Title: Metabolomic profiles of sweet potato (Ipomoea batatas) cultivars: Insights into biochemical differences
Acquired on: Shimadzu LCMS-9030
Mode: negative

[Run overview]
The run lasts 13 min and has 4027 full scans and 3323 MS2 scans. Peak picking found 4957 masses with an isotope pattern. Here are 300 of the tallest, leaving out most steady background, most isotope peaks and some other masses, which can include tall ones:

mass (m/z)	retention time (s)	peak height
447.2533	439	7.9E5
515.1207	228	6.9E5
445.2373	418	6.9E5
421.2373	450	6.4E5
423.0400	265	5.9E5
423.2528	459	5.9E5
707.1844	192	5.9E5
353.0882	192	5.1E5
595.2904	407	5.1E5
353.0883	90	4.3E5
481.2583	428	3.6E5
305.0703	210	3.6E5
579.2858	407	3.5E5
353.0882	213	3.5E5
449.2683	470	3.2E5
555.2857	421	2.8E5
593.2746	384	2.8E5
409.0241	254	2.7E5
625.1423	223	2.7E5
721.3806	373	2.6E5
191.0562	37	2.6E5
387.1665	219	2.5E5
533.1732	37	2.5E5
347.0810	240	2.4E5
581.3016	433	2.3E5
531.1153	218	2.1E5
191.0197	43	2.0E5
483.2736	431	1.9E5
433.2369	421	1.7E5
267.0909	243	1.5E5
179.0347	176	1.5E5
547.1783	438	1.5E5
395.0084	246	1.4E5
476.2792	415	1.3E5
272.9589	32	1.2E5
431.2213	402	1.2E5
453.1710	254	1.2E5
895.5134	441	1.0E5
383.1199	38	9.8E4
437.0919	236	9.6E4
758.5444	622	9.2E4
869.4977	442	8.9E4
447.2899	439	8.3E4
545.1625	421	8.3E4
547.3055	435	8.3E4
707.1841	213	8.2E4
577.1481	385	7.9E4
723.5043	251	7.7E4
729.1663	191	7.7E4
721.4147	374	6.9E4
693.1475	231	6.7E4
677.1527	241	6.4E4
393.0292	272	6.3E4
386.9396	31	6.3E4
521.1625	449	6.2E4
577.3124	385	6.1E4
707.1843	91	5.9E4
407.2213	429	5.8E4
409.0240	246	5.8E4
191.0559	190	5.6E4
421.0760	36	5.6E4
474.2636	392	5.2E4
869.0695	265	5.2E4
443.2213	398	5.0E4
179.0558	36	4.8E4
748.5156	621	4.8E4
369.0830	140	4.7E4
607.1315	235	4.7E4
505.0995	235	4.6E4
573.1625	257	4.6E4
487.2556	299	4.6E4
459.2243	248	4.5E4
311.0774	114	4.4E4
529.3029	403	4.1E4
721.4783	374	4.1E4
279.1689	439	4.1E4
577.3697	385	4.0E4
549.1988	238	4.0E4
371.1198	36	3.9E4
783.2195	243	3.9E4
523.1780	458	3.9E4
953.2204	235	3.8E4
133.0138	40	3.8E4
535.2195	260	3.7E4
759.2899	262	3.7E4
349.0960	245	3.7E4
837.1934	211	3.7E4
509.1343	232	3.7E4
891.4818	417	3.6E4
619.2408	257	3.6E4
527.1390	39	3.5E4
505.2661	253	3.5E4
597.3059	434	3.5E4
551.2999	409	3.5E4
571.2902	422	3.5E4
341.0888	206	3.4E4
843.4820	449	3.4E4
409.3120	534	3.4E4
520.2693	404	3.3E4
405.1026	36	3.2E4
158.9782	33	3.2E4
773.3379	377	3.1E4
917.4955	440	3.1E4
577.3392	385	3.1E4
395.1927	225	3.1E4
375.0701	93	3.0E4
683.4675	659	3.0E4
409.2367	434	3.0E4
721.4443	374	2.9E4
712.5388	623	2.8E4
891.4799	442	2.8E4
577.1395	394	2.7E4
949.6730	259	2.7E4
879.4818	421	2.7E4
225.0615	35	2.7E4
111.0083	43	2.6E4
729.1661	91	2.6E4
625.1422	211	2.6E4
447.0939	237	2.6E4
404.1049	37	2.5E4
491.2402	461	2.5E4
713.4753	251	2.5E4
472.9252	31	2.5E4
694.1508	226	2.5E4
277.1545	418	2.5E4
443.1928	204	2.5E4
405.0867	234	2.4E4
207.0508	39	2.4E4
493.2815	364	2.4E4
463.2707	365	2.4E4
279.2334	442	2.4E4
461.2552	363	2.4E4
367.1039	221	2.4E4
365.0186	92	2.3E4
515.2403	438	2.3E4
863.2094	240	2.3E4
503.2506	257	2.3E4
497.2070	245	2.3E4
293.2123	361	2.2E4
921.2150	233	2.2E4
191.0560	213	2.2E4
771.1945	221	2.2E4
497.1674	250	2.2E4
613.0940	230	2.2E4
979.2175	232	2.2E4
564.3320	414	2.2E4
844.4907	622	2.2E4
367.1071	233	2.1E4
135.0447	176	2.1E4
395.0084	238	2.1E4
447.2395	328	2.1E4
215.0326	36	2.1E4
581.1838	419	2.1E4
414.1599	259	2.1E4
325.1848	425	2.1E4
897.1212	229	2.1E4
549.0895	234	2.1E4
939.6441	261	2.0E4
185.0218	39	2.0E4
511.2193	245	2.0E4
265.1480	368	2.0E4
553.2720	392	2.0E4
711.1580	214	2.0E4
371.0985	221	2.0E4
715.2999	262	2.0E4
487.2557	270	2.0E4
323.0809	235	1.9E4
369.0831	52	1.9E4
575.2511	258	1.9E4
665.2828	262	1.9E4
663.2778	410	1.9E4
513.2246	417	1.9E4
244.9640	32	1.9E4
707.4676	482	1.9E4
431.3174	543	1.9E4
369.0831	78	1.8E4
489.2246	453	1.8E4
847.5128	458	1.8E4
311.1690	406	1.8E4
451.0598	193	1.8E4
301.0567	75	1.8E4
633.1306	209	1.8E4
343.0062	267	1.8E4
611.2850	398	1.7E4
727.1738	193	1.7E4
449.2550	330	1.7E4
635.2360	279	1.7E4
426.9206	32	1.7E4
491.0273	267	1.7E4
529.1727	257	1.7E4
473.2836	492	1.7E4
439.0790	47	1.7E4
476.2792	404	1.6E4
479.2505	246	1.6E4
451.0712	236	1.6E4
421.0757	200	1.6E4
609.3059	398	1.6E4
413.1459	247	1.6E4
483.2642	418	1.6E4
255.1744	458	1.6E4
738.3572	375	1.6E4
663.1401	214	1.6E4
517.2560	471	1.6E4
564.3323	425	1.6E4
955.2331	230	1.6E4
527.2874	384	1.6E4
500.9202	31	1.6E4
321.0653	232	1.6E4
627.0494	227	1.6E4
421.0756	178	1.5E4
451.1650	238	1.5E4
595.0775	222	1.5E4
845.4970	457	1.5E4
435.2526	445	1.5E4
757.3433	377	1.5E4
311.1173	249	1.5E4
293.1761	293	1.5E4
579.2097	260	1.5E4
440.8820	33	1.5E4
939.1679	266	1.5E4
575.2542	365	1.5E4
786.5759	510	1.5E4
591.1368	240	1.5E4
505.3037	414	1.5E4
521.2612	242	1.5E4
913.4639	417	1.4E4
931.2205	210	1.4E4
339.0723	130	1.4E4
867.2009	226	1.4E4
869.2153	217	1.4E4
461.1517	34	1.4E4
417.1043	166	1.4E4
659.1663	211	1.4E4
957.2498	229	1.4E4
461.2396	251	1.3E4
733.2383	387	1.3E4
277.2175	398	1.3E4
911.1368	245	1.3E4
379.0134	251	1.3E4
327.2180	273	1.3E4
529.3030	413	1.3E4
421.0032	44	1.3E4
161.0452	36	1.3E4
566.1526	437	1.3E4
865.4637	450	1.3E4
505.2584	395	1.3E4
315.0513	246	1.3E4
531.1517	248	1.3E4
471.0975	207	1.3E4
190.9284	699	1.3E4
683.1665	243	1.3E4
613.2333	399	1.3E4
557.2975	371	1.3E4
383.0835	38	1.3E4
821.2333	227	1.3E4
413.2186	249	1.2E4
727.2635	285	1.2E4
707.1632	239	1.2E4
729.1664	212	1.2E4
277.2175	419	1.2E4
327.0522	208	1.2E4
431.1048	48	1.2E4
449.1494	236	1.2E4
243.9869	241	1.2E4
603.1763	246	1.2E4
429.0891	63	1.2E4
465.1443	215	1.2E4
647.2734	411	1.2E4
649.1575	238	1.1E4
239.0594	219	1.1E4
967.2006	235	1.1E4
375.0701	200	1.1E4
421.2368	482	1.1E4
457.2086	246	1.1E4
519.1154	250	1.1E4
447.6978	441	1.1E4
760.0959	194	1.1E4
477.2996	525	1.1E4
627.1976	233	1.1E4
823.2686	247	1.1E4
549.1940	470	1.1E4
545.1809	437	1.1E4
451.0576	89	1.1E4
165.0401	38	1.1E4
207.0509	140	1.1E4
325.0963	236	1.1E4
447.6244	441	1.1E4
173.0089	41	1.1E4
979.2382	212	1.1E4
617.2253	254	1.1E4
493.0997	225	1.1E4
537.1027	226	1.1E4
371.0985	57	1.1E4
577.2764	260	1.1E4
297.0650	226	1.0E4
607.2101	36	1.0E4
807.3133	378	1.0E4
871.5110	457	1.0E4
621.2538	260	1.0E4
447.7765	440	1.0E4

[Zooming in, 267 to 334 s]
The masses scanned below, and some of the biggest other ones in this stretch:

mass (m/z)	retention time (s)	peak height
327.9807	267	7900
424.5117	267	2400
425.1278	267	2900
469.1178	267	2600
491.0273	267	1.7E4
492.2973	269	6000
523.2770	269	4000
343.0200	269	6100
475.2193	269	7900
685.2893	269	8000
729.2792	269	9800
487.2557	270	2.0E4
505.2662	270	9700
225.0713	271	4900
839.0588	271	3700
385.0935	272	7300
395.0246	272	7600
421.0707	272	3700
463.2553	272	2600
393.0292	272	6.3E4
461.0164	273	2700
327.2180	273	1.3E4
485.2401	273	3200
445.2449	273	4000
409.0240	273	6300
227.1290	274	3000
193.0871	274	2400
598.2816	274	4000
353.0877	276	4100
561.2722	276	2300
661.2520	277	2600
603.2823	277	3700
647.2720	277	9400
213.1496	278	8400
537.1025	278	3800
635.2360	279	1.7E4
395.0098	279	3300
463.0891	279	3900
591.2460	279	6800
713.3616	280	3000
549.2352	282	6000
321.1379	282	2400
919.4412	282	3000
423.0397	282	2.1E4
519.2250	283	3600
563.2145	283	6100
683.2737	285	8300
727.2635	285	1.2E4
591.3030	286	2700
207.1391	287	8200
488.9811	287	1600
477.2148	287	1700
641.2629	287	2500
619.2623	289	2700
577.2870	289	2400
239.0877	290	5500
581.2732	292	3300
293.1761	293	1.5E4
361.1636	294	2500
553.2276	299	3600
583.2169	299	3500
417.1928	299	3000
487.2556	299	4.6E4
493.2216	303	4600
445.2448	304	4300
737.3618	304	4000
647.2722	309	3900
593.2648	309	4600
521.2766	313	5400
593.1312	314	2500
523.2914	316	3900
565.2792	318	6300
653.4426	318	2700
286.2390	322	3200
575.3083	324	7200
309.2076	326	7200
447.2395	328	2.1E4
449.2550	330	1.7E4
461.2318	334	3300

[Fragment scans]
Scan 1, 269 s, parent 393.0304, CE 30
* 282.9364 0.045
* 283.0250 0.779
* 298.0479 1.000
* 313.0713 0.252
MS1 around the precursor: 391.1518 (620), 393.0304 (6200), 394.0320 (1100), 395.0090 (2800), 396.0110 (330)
Ion C17H13O9S-, likely [M-H]- of C17H14O9S; structure open. Estimated probability 0.99.
Annotated peaks: 313.0713 C17H13O6- (SO3 lost); 298.0479 C16H10O6-•

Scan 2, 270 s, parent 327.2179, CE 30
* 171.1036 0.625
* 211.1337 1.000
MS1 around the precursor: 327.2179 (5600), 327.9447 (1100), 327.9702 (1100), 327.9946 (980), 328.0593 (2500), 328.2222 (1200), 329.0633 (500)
Likely the lipid FA 18:2;O3 (C18H32O5, [M-H]-). Estimated probability 0.72.
Annotated peaks: 211.1337 C12H19O3-

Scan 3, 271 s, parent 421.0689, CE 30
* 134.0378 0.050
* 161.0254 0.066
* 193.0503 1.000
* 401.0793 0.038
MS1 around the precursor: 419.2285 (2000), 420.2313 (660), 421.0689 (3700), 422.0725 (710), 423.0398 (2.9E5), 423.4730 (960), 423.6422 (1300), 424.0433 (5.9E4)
Ion formula probably C20H18ClO8-. This ion alone may not settle the call. Estimated probability 0.63.
Annotated peaks: 193.0503 C10H9O4-

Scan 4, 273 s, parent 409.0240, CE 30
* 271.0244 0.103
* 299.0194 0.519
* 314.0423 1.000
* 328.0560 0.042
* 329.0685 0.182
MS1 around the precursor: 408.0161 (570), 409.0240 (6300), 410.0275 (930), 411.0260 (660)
Ion C17H13O10S-, likely [M-H]- of C17H14O10S; structure open. Estimated probability 0.99. Likely class: Flavonoids.
Annotated peaks: 314.0423 C16H10O7-•

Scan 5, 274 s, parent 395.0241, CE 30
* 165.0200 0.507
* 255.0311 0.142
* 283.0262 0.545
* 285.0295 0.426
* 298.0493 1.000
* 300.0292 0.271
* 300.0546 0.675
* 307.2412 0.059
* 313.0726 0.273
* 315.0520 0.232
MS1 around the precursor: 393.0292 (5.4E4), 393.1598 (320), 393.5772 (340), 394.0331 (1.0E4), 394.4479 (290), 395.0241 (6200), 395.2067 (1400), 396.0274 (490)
Ion formula probably C17H13O9S-. The selected precursor is its M+2 isotope peak.

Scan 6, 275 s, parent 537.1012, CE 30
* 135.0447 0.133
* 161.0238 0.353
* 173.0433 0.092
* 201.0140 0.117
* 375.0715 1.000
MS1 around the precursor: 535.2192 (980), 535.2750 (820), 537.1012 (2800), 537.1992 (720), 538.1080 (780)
Ion formula C25H22NaO12-; adduct and structure open. This ion alone may not settle the call. Estimated probability 0.91.
Annotated peaks: 375.0715 C18H15O9-; 173.0433 C5H10NaO5-; 161.0238 C9H5O3-; 135.0447 C8H7O2-

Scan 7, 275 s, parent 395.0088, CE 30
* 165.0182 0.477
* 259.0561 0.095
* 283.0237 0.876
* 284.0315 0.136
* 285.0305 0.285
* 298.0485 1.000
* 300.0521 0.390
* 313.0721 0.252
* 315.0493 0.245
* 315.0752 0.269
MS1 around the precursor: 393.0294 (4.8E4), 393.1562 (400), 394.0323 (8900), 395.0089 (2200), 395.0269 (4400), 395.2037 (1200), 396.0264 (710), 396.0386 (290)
Ion formula probably C16H11O10S-. Estimated probability 0.78. The spectrum may be mixed.
Annotated peaks: 298.0485 C16H10O6-•; 284.0315 C15H8O6-•; 165.0182 C8H5O4-

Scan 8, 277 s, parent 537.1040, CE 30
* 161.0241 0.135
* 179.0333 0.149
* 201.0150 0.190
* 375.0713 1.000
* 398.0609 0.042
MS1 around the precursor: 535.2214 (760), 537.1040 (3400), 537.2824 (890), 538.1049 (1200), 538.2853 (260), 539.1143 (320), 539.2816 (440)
Tentatively 3,4-di-O-caffeoylquinic acid, O=C(C=Cc1ccc(O)c(O)c1)OC1CC(O)(C(=O)O)CC(O)C1OC(=O)C=Cc1ccc(O)c(O)c1 (C25H24O12, [M+Na-2H]-). This ion alone may not settle the call. Estimated probability 0.62.
Annotated peaks: 375.0713 C18H15O9-; 179.0333 C7H8NaO4-; 161.0241 C9H5O3-

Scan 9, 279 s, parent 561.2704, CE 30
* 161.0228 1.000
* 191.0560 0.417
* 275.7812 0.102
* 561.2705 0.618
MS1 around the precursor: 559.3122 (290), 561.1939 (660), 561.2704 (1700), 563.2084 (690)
Ion formula C30H41O10-; adduct and structure open. A better scan would help confirm this.

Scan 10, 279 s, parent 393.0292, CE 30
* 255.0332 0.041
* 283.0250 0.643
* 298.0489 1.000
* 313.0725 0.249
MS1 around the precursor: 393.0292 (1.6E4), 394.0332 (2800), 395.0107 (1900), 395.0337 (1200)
Ion C17H13O9S-, likely [M-H]- of C17H14O9S; structure open. Estimated probability 0.99.
Annotated peaks: 313.0725 C17H13O6- (SO3 lost); 298.0489 C16H10O6-•

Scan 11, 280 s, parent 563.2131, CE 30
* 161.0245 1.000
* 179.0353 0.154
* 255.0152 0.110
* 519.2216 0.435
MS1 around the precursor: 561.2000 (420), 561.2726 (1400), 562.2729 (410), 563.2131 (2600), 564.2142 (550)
Ion formula C28H35O12-; adduct and structure open. Estimated probability 1.00.
Annotated peaks: 519.2216 C27H35O10- (CO2 lost); 255.0152 C10H7O8-; 179.0353 C9H7O4-; 161.0245 C9H5O3-

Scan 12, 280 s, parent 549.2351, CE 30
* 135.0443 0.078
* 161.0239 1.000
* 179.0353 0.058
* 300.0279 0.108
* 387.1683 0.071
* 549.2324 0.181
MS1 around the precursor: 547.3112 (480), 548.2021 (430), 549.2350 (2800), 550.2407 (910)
Ion formula probably C28H37O11-. A better scan would help confirm this. Estimated probability 0.74.
Annotated peaks: 549.2324 C28H37O11- precursor; 300.0279 C15H8O7-•; 179.0353 C9H7O4-; 161.0239 C9H5O3-; 135.0443 C8H7O2-

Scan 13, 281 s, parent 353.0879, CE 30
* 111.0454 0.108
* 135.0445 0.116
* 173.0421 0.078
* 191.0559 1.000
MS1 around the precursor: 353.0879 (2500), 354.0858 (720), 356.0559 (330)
[M-H]- of C16H18O9, probably Chlorogenic Acid, O=C(C=Cc1ccc(O)c(O)c1)OC1CC(O)(C(=O)O)CC(O)C1O. Estimated probability 0.88. Likely class: Organooxygen compounds.
Chance of each structure for C16H18O9 [M-H]-: 88% Chlorogenic Acid, O=C(C=Cc1ccc(O)c(O)c1)OC1CC(O)(C(=O)O)CC(O)C1O; 12% none of these
Annotated peaks: 191.0559 C7H11O6- quinate; 135.0445 C8H7O2- from *C=Cc1ccc(O)c(O)c1; 111.0454 C6H7O2-

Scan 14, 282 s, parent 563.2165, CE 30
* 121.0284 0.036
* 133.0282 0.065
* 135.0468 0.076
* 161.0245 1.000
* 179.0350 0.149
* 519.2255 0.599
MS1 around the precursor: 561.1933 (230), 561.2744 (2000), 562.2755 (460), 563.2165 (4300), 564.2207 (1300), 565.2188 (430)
Ion C28H35O12-, likely [M-H]- of C28H36O12; structure open. Estimated probability 0.99.
Annotated peaks: 519.2255 C27H35O10- (CO2 lost); 179.0350 C9H7O4-; 161.0245 C9H5O3-

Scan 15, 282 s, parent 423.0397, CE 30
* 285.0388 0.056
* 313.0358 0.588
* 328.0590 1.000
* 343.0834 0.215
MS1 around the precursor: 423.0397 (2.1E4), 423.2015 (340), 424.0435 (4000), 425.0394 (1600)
Ion C18H15O10S-, likely [M-H]- of C18H16O10S; structure open. Estimated probability 0.98.
Chance of each structure for C18H16O10S [M-H]-: 6% Mikanin 3-O-sulfate, COc1ccc(-c2oc3cc(OC)c(OC)c(O)c3c(=O)c2OS(=O)(=O)O)cc1; 4% Quercetin 7,3',4'-trimethyl ether 3-sulfate, COc1cc(O)c2c(=O)c(OS(=O)(=O)O)c(-c3ccc(OC)c(OC)c3)oc2c1; 4% COc1ccc(-c2oc3cc(OS(=O)(=O)O)c(OC)c(O)c3c(=O)c2OC)cc1 (in silico); 86% none of these
Annotated peaks: 343.0834 C18H15O7- (SO3 lost); 328.0590 C17H12O7-•; 313.0358 C16H9O7-

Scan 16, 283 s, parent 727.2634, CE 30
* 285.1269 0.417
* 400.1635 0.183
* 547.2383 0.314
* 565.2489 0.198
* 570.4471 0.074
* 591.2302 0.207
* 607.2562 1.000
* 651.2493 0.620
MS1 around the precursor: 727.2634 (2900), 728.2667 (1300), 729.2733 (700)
Candidate ion formulas, none certain: C38H39N4O11- 0.12.

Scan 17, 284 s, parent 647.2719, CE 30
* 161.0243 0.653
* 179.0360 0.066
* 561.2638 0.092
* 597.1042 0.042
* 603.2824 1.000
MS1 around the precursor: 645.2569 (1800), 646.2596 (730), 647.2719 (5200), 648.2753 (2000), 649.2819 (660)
Ion formula C33H43O13-; adduct and structure open. Estimated probability 0.98.
Annotated peaks: 603.2824 C32H43O11- (CO2 lost); 161.0243 C9H5O3-

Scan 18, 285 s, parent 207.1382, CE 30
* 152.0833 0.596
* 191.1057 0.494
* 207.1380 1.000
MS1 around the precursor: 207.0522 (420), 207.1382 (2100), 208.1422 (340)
Ion formula C13H19O2-; adduct and structure open. A better scan would help confirm this. Estimated probability 0.96.
Chance of each structure for C13H20O2 [M-H]-: 7% 3-hexyl-5-methoxyphenol, CCCCCCc1cc(O)cc(OC)c1; 6% CCC(C)C1=C(C)C(=O)C(C)(CC)C1=O (in silico); 3% Cc1c(C(C)C)cc(O)c(C(C)C)c1O (in silico); 84% none of these
Annotated peaks: 207.1380 C13H19O2- precursor; 152.0833 C9H12O2-•

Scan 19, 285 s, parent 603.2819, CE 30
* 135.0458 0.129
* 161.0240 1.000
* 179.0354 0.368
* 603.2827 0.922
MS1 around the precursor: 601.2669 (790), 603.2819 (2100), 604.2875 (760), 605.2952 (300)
Appears at about the same time as scan 17, which has this ion among its fragments, so it may be a piece formed before the scan. Without that clue: Ion formula probably C32H43O11-. Estimated probability 0.68.
Annotated peaks: 603.2827 C32H43O11- precursor; 179.0354 C9H7O4-; 161.0240 C9H5O3-; 135.0458 C8H7O2-

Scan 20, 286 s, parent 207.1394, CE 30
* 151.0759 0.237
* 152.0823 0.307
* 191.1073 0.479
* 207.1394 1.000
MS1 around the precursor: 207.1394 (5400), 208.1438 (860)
Ion C13H19O2-, likely [M-H]- of C13H20O2; structure open. Estimated probability 0.97.
Chance of each structure for C13H20O2 [M-H]-: 5% 2-tert-butyl-5-propan-2-ylbenzene-1,4-diol, CC(C)c1cc(O)c(C(C)(C)C)cc1O; 4% 4,5-ditert-butylcyclopent-4-ene-1,3-dione, CC(C)(C)C1=C(C(C)(C)C)C(=O)CC1=O; 3% 2-tert-butyl-6-propan-2-ylbenzene-1,4-diol, CC(C)c1cc(O)cc(C(C)(C)C)c1O; 88% none of these
Annotated peaks: 207.1394 C13H19O2- precursor; 191.1073 C12H15O2- (CH4 lost); 151.0759 C9H11O2- (C4H8 lost)

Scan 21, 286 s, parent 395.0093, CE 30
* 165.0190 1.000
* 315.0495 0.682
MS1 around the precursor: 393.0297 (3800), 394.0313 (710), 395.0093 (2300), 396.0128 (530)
Ion C16H11O10S-, likely [M-H]- of C16H12O10S; structure open. Estimated probability 0.99.
Chance of each structure for C16H12O10S [M-H]-: 11% COc1cc(O)c2c(=O)c(O)c(-c3ccc(O)c(OS(=O)(=O)O)c3)oc2c1 (in silico); 7% Rhamnetin 3-O-sulfate, COc1cc(O)c2c(=O)c(OS(=O)(=O)O)c(-c3ccc(O)c(O)c3)oc2c1; 5% COc1cc(O)c2c(=O)c(O)c(-c3ccc(OS(=O)(=O)O)c(O)c3)oc2c1 (in silico); 77% none of these
Annotated peaks: 315.0495 C16H11O7- (SO3 lost); 165.0190 C8H5O4-

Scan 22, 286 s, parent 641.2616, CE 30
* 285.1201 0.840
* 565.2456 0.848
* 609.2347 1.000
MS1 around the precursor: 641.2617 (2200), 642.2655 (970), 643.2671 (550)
Ion C35H37N4O8-, likely [M-H]- of C35H38N4O8; structure open. Estimated probability 0.99.
Annotated peaks: 609.2347 C34H33N4O7- (CH4O lost); 565.2456 C33H33N4O5- (C2H4O3 lost); 285.1201 C11H17N4O5-

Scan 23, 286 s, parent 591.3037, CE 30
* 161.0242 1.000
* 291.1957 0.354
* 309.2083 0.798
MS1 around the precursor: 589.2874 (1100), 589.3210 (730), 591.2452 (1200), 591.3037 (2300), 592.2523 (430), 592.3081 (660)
Ion formula probably C28H47O13-. Estimated probability 0.83.
Annotated peaks: 291.1957 C18H27O3-; 161.0242 C9H5O3-

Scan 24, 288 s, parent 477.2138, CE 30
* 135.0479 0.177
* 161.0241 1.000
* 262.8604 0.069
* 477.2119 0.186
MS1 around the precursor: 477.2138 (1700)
Ion C25H33O9-, likely [M-H]- of C25H34O9; structure open. Estimated probability 0.97.
Annotated peaks: 477.2119 C25H33O9- precursor; 161.0241 C9H5O3-

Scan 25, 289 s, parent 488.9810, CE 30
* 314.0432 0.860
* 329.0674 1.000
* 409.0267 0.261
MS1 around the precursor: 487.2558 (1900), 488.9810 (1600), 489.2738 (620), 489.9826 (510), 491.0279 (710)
Ion formula probably C17H13O13S2-.

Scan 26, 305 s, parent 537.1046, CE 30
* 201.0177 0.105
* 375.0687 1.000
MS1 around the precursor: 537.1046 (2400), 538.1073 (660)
Tentatively 3,4-di-O-caffeoylquinic acid, O=C(C=Cc1ccc(O)c(O)c1)OC1CC(O)(C(=O)O)CC(O)C1OC(=O)C=Cc1ccc(O)c(O)c1 (C25H24O12, [M+Na-2H]-). Estimated probability 0.68. Likely class: Organooxygen compounds. This ion alone may not settle the call.
Annotated peaks: 375.0687 C16H16NaO9-; 201.0177 C9H6NaO4-

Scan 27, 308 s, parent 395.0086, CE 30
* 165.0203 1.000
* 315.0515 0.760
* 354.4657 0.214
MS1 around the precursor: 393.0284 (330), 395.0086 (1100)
Ion formula probably C16H11O10S-. A better scan would help confirm this.

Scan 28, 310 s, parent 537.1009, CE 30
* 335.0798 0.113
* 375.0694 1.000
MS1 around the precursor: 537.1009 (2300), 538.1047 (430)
Tentatively 3,4-di-O-caffeoylquinic acid, O=C(C=Cc1ccc(O)c(O)c1)OC1CC(O)(C(=O)O)CC(O)C1OC(=O)C=Cc1ccc(O)c(O)c1 (C25H24O12, [M+Na-2H]-). Estimated probability 0.69. Likely class: Organooxygen compounds. This ion alone may not settle the call.
Annotated peaks: 375.0694 C16H16NaO9-

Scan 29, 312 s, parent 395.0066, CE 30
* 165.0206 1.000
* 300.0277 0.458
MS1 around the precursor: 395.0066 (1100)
Ion formula probably C16H11O10S-. A better scan would help confirm this.

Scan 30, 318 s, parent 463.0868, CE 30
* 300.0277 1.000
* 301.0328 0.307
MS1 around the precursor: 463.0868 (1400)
[M-H]- of C21H20O12; probably Hyperoside, O=c1c(OC2OC(CO)C(O)C(O)C2O)c(-c2ccc(O)c(O)c2)oc2cc(O)cc(O)c12 or a near isomer. Estimated probability 0.81. Likely class: Flavonoids.
Chance of each structure for C21H20O12 [M-H]-: 28% Hyperoside, O=c1c(OC2OC(CO)C(O)C(O)C2O)c(-c2ccc(O)c(O)c2)oc2cc(O)cc(O)c12; 9% Isoquercitroside, O=c1c(OC2OC(C(O)CO)C(O)C2O)c(-c2ccc(O)c(O)c2)oc2cc(O)cc(O)c12; 63% none of these
Annotated peaks: 300.0277 C15H8O7-•

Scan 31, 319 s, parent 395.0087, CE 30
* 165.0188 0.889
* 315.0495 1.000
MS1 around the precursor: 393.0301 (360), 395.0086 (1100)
Ion C16H11O10S-, likely [M-H]- of C16H12O10S; structure open. Estimated probability 0.99.
Chance of each structure for C16H12O10S [M-H]-: 11% COc1cc(O)c2c(=O)c(O)c(-c3ccc(O)c(OS(=O)(=O)O)c3)oc2c1 (in silico); 7% Rhamnetin 3-O-sulfate, COc1cc(O)c2c(=O)c(OS(=O)(=O)O)c(-c3ccc(O)c(O)c3)oc2c1; 5% COc1cc(O)c2c(=O)c(O)c(-c3ccc(OS(=O)(=O)O)c(O)c3)oc2c1 (in silico); 77% none of these
Annotated peaks: 315.0495 C16H11O7- (SO3 lost); 165.0188 C8H5O4-

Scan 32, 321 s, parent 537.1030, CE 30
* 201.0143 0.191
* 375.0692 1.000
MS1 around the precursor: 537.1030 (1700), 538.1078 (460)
[M+Na-2H]- of C25H24O12, probably 3,4-di-O-caffeoylquinic acid, O=C(C=Cc1ccc(O)c(O)c1)OC1CC(O)(C(=O)O)CC(O)C1OC(=O)C=Cc1ccc(O)c(O)c1. This ion alone may not settle the call. Estimated probability 0.73.
Annotated peaks: 375.0692 C16H16NaO9-

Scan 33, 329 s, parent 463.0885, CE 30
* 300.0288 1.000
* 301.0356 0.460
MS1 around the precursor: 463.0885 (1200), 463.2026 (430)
Ion formula probably C21H19O12-. A better scan would help confirm this.

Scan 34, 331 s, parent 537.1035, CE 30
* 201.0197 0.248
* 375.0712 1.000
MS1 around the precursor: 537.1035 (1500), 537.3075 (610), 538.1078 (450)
Tentatively 3,4-di-O-caffeoylquinic acid, O=C(C=Cc1ccc(O)c(O)c1)OC1CC(O)(C(=O)O)CC(O)C1OC(=O)C=Cc1ccc(O)c(O)c1 (C25H24O12, [M+Na-2H]-). This ion alone may not settle the call. Estimated probability 0.70.

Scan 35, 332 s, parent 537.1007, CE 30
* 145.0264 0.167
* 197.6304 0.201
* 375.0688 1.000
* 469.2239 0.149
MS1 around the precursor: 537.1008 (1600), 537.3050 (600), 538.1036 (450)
Tentatively 3,4-di-O-caffeoylquinic acid, O=C(C=Cc1ccc(O)c(O)c1)OC1CC(O)(C(=O)O)CC(O)C1OC(=O)C=Cc1ccc(O)c(O)c1 (C25H24O12, [M+Na-2H]-). This ion alone may not settle the call. Estimated probability 0.63.
Annotated peaks: 375.0688 C16H16NaO9-; 145.0264 C7H6NaO2-

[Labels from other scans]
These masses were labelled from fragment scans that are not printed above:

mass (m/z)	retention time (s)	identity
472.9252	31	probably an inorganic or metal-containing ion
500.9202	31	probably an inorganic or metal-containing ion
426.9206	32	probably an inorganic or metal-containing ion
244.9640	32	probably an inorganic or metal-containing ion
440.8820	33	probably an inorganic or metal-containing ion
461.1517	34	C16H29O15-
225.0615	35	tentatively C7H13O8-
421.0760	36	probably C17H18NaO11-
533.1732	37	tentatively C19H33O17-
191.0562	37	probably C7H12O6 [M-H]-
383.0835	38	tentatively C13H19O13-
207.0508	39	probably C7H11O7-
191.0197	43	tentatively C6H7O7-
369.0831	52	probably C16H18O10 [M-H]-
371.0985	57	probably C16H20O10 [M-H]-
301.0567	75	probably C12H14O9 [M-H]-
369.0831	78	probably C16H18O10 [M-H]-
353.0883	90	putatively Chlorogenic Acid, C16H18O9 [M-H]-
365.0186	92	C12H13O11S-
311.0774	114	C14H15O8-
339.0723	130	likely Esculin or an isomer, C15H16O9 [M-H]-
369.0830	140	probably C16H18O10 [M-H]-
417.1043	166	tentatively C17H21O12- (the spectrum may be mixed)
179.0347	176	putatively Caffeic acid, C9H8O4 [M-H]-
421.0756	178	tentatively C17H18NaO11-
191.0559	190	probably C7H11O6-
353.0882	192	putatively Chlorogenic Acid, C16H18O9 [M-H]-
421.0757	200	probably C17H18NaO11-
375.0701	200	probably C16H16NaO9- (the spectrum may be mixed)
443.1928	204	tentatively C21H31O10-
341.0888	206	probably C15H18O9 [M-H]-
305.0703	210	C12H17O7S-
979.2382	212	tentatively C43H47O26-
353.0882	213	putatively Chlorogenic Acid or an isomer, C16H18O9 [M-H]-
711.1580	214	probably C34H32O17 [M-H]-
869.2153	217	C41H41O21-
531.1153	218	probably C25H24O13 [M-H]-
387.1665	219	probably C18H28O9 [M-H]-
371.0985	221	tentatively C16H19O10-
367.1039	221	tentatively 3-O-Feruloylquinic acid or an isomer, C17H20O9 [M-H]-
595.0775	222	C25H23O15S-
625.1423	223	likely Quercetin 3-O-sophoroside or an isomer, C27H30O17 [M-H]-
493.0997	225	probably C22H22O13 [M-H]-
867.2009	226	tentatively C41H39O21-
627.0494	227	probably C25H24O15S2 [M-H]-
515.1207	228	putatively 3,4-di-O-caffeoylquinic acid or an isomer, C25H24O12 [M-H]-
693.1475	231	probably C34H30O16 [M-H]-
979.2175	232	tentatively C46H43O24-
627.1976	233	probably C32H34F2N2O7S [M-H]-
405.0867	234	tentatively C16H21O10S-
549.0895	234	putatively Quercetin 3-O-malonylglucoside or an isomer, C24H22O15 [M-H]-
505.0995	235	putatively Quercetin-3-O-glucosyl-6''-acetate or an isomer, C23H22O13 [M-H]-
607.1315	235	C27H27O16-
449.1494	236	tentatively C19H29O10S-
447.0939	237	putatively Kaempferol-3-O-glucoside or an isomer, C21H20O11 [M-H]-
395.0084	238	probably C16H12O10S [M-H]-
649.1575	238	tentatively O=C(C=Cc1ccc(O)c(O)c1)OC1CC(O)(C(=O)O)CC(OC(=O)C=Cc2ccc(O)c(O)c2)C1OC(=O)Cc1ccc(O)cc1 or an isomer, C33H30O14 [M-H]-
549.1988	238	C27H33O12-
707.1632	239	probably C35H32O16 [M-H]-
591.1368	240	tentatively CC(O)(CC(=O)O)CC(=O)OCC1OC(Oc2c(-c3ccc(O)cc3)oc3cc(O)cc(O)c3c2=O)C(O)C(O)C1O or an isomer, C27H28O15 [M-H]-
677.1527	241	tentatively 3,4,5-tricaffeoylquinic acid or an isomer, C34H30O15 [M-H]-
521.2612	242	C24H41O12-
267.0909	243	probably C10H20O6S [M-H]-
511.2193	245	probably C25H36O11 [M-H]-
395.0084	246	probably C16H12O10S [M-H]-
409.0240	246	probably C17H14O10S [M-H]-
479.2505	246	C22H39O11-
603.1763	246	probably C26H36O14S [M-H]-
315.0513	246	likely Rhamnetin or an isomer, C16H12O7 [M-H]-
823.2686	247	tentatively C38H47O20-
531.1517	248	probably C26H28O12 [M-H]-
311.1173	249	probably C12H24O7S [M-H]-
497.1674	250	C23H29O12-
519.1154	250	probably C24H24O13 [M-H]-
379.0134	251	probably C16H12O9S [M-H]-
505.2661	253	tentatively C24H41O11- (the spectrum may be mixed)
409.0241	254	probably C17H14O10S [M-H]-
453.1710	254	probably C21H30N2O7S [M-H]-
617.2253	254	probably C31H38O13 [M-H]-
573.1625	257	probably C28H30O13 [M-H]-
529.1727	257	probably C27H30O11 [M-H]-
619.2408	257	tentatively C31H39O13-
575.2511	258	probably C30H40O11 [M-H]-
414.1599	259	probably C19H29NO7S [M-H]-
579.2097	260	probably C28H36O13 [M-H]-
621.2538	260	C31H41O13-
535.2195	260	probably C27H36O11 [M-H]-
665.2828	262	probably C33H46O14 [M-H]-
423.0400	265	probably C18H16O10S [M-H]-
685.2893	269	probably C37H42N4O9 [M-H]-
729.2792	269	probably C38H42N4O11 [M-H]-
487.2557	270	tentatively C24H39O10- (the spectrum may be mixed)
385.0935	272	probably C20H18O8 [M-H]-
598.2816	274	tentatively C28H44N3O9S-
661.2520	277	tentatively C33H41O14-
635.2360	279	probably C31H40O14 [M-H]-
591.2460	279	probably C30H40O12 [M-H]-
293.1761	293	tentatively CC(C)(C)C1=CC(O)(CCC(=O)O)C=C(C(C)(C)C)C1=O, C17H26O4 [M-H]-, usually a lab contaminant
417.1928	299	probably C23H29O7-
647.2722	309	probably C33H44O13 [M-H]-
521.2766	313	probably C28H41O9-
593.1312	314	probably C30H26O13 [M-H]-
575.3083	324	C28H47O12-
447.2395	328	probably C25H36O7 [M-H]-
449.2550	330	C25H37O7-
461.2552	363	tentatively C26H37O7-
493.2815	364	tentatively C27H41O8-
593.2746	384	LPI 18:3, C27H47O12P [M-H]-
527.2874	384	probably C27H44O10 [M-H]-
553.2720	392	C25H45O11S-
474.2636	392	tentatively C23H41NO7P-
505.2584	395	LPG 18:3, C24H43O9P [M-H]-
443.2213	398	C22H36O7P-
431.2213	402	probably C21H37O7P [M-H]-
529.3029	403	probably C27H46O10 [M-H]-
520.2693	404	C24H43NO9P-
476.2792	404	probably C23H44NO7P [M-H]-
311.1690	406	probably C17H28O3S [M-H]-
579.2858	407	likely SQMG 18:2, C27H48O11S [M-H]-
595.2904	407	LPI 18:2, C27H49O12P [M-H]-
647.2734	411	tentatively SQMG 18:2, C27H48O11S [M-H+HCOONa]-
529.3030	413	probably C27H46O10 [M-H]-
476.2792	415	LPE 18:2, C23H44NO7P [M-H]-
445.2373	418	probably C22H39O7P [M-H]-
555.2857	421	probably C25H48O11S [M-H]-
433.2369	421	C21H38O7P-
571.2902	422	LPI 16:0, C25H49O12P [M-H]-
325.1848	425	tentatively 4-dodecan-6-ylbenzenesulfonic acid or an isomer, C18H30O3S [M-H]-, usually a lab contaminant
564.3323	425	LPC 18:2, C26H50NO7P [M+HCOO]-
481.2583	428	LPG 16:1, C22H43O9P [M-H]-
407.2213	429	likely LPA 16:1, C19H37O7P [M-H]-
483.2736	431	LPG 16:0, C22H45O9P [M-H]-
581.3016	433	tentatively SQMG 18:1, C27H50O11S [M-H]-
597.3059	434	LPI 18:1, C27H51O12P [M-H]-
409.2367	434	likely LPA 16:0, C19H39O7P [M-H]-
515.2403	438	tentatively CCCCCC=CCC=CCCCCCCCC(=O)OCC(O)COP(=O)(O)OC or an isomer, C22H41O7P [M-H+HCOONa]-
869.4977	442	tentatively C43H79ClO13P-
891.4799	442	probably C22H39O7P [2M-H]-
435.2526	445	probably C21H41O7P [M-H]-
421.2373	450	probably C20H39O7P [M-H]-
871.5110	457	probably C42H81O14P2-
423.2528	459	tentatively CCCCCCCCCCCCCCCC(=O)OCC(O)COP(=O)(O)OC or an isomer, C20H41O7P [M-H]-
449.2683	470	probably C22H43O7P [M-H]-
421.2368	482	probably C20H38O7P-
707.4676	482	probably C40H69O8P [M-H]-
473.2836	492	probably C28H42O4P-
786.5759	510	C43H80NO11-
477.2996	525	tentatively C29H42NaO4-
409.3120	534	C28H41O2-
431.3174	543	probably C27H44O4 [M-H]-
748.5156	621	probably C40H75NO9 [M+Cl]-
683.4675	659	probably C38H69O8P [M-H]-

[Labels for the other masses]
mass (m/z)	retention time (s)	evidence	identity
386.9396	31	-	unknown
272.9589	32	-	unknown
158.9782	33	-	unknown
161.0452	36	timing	probably [M-H-H2O]- of the molecule that gives 225.0615 (tentatively C6H12O6)
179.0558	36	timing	probably [M-H]- of the molecule that gives 225.0615 (tentatively C6H12O6)
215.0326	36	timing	probably [M+Cl]- of the molecule that gives 225.0615 (tentatively C6H12O6)
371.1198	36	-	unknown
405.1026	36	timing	probably [2M+Na-2H]- of the molecule that gives 191.0562 (C7H12O6)
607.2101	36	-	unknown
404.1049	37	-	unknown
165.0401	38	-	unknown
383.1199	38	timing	probably [2M-H]- of the molecule that gives 191.0562 (C7H12O6)
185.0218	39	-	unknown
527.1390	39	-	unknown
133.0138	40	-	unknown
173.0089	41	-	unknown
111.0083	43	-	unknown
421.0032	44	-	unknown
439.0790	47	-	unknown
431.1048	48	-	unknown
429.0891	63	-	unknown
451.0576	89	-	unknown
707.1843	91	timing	probably [2M-H]- of the molecule that gives 353.0883 (putatively Chlorogenic Acid)
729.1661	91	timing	probably [2M+Na-2H]- of the molecule that gives 353.0883 (putatively Chlorogenic Acid)
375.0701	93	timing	probably [M+Na-2H]- of the molecule that gives 353.0883 (putatively Chlorogenic Acid)
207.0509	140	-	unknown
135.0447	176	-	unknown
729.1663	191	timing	probably [2M+Na-2H]- of the molecule that gives 353.0882 (putatively Chlorogenic Acid)
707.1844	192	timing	probably [2M-H]- of the molecule that gives 353.0882 (putatively Chlorogenic Acid)
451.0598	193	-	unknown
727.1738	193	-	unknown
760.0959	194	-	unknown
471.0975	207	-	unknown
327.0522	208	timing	probably [M+Na-2H]- of the molecule that gives 305.0703 (C12H18O7S)
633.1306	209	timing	probably [2M+Na-2H]- of the molecule that gives 305.0703 (C12H18O7S)
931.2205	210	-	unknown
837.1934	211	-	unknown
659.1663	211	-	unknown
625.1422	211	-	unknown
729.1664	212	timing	probably [2M+Na-2H]- of the molecule that gives 353.0882 (putatively Chlorogenic Acid or an isomer)
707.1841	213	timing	probably [2M-H]- of the molecule that gives 353.0882 (putatively Chlorogenic Acid or an isomer)
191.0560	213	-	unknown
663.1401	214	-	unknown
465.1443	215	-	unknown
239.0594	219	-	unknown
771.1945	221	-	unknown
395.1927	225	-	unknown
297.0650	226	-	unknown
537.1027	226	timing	probably [M+Na-2H]- of the molecule that gives 515.1207 (putatively 3,4-di-O-caffeoylquinic acid or an isomer)
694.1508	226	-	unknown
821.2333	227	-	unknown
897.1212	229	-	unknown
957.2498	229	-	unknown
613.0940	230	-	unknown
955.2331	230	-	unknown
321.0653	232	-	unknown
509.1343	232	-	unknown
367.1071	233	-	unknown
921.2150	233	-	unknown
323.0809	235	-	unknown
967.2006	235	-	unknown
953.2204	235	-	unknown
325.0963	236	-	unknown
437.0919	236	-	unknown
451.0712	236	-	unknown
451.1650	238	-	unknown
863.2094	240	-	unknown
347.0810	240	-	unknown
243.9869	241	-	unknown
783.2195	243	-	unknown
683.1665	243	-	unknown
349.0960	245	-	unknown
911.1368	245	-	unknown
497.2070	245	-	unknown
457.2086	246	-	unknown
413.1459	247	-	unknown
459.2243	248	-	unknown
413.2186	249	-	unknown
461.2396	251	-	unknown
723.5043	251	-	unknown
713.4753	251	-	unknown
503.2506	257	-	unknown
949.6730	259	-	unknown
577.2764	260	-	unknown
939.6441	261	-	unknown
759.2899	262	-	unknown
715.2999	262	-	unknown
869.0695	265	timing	probably [2M+Na-2H]- of the molecule that gives 423.0400 (C18H16O10S)
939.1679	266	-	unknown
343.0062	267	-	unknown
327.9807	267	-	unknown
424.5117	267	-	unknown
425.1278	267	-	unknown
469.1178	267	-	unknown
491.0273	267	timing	probably [M-H+HCOONa]- of the molecule that gives 423.0400 (C18H16O10S)
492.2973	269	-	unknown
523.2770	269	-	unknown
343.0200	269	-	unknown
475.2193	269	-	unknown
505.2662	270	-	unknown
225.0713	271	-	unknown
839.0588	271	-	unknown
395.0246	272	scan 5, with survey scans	probably an isotope peak of 393.0292
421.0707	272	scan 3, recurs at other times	tentatively C20H18ClO8- (perhaps background, or a peak's tail)
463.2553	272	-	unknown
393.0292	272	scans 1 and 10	probably C17H14O9S [M-H]-
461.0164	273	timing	probably [M-H+HCOONa]- of the molecule that gives 393.0292 (C17H14O9S)
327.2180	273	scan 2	likely FA 18:2;O3, C18H32O5 [M-H]-
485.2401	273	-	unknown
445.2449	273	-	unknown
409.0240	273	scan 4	probably C17H14O10S [M-H]-
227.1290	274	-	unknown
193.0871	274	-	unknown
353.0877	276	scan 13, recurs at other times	likely Chlorogenic Acid, C16H18O9 [M-H]- (perhaps background, or a peak's tail)
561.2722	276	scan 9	probably C30H41O10-
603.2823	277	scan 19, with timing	C32H43O11-, probably an in-source fragment of the molecule that gives 647.2720 (C33H43O13-)
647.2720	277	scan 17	C33H43O13-
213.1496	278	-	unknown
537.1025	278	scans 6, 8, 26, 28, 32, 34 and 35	likely 3,4-di-O-caffeoylquinic acid, C25H24O12 [M+Na-2H]-
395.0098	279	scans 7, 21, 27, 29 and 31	probably C16H12O10S [M-H]-
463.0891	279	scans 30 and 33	likely Hyperoside or an isomer, C21H20O12 [M-H]-
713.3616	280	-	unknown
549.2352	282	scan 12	tentatively C28H37O11-
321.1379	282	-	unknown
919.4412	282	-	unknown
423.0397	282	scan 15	probably C18H16O10S [M-H]-
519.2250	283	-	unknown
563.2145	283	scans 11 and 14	probably C28H36O12 [M-H]-
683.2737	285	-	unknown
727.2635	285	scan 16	unknown
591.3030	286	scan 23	tentatively C28H47O13-
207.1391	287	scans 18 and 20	probably C13H20O2 [M-H]-
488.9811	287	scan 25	tentatively C17H13O13S2-
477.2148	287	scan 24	probably C25H34O9 [M-H]-
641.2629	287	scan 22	probably C35H38N4O8 [M-H]-
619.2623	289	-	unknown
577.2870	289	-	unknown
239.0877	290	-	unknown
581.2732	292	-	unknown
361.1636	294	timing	probably [M-H+HCOONa]- of the molecule that gives 293.1761 (tentatively CC(C)(C)C1=CC(O)(CCC(=O)O)C=C(C(C)(C)C)C1=O), usually a lab contaminant
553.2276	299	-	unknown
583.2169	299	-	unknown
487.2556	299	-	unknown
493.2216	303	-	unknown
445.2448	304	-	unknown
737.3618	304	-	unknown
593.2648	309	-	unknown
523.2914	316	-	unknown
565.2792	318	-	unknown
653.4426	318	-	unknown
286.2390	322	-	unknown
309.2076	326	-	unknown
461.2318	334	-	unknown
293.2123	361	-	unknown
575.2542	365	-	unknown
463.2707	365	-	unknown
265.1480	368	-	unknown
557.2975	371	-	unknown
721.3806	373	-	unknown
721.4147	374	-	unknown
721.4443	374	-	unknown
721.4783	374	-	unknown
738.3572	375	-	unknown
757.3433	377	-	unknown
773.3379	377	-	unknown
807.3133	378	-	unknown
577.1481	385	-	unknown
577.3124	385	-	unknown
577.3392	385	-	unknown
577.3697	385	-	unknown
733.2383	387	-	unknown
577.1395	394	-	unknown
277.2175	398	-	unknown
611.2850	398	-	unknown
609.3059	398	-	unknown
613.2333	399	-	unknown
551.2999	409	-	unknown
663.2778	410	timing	probably [M-H+HCOONa]- of the molecule that gives 595.2904 (LPI 18:2)
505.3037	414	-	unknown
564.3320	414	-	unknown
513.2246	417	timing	probably [M-H+HCOONa]- of the molecule that gives 445.2373 (C22H39O7P)
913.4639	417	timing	probably [2M+Na-2H]- of the molecule that gives 445.2373 (C22H39O7P)
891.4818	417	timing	probably [2M-H]- of the molecule that gives 445.2373 (C22H39O7P)
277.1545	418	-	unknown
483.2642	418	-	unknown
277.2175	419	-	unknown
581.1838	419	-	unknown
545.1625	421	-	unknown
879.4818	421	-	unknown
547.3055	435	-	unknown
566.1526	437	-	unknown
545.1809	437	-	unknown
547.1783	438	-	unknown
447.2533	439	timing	probably [M-H]- of the molecule that gives 515.2403 (tentatively CCCCCC=CCC=CCCCCCCCC(=O)OCC(O)COP(=O)(O)OC or an isomer)
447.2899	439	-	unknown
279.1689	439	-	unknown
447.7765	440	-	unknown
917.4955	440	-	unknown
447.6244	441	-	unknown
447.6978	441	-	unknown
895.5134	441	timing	probably [2M-H]- of the molecule that gives 515.2403 (tentatively CCCCCC=CCC=CCCCCCCCC(=O)OCC(O)COP(=O)(O)OC or an isomer)
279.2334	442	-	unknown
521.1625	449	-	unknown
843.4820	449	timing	probably [2M-H]- of the molecule that gives 421.2373 (C20H39O7P)
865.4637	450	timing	probably [2M+Na-2H]- of the molecule that gives 421.2373 (C20H39O7P)
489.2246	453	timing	probably [M-H+HCOONa]- of the molecule that gives 421.2373 (C20H39O7P)
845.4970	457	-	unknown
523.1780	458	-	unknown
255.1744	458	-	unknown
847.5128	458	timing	probably [2M-H]- of the molecule that gives 423.2528 (tentatively CCCCCCCCCCCCCCCC(=O)OCC(O)COP(=O)(O)OC or an isomer)
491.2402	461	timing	probably [M-H+HCOONa]- of the molecule that gives 423.2528 (tentatively CCCCCCCCCCCCCCCC(=O)OCC(O)COP(=O)(O)OC or an isomer)
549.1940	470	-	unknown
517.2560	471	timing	probably [M-H+HCOONa]- of the molecule that gives 449.2683 (C22H43O7P)
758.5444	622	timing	probably [M+HCOO]- of the molecule that gives 748.5156 (C40H75NO9)
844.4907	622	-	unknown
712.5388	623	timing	probably [M-H]- of the molecule that gives 748.5156 (C40H75NO9)
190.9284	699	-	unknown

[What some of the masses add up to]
- At 35 s, 4 masses probably come from one molecule, C6H12O6: 225.0615 [M+HCOO]-, 179.0558 [M-H]-, 215.0326 [M+Cl]- and 161.0452 [M-H-H2O]-.
- At 37 s, 3 masses probably come from one molecule, C7H12O6: 191.0562 [M-H]-, 383.1199 [2M-H]- and 405.1026 [2M+Na-2H]-.
- At 90 s, 4 masses probably come from one molecule, putatively Chlorogenic Acid (C16H18O9): 353.0883 [M-H]-, 375.0701 [M+Na-2H]-, 707.1843 [2M-H]- and 729.1661 [2M+Na-2H]-.
- At 192 s, 3 masses probably come from one molecule, putatively Chlorogenic Acid (C16H18O9): 353.0882 [M-H]-, 707.1844 [2M-H]- and 729.1663 [2M+Na-2H]-.
- At 210 s, 3 masses probably come from one molecule, C12H18O7S: 305.0703 [M-H]-, 327.0522 [M+Na-2H]- and 633.1306 [2M+Na-2H]-.
- At 213 s, 3 masses probably come from one molecule, putatively Chlorogenic Acid or an isomer (C16H18O9): 353.0882 [M-H]-, 707.1841 [2M-H]- and 729.1664 [2M+Na-2H]-.
- At 228 s, 2 masses probably come from one molecule, putatively 3,4-di-O-caffeoylquinic acid or an isomer (C25H24O12): 515.1207 [M-H]- and 537.1027 [M+Na-2H]-.
- At 265 s, 3 masses probably come from one molecule, C18H16O10S: 423.0400 [M-H]-, 491.0273 [M-H+HCOONa]- and 869.0695 [2M+Na-2H]-.
- At 272 s, 2 masses probably come from one molecule, C17H14O9S: 393.0292 [M-H]- and 461.0164 [M-H+HCOONa]-.
- At 293 s, 2 masses probably come from one molecule, tentatively CC(C)(C)C1=CC(O)(CCC(=O)O)C=C(C(C)(C)C)C1=O (C17H26O4), usually a lab contaminant: 293.1761 [M-H]- and 361.1636 [M-H+HCOONa]-.
- At 407 s, 2 masses probably come from one molecule, LPI 18:2 (C27H49O12P): 595.2904 [M-H]- and 663.2778 [M-H+HCOONa]-.
- At 418 s, 4 masses probably come from one molecule, C22H39O7P: 445.2373 [M-H]-, 513.2246 [M-H+HCOONa]-, 891.4818 [2M-H]- and 913.4639 [2M+Na-2H]-.
- At 438 s, 3 masses probably come from one molecule, tentatively CCCCCC=CCC=CCCCCCCCC(=O)OCC(O)COP(=O)(O)OC or an isomer (C22H41O7P): 515.2403 [M-H+HCOONa]-, 447.2533 [M-H]- and 895.5134 [2M-H]-.
- At 450 s, 4 masses probably come from one molecule, C20H39O7P: 421.2373 [M-H]-, 489.2246 [M-H+HCOONa]-, 843.4820 [2M-H]- and 865.4637 [2M+Na-2H]-.
- At 459 s, 3 masses probably come from one molecule, tentatively CCCCCCCCCCCCCCCC(=O)OCC(O)COP(=O)(O)OC or an isomer (C20H41O7P): 423.2528 [M-H]-, 491.2402 [M-H+HCOONa]- and 847.5128 [2M-H]-.
- At 470 s, 2 masses probably come from one molecule, C22H43O7P: 449.2683 [M-H]- and 517.2560 [M-H+HCOONa]-.
- At 621 s, 3 masses probably come from one molecule, C40H75NO9: 748.5156 [M+Cl]-, 712.5388 [M-H]- and 758.5444 [M+HCOO]-.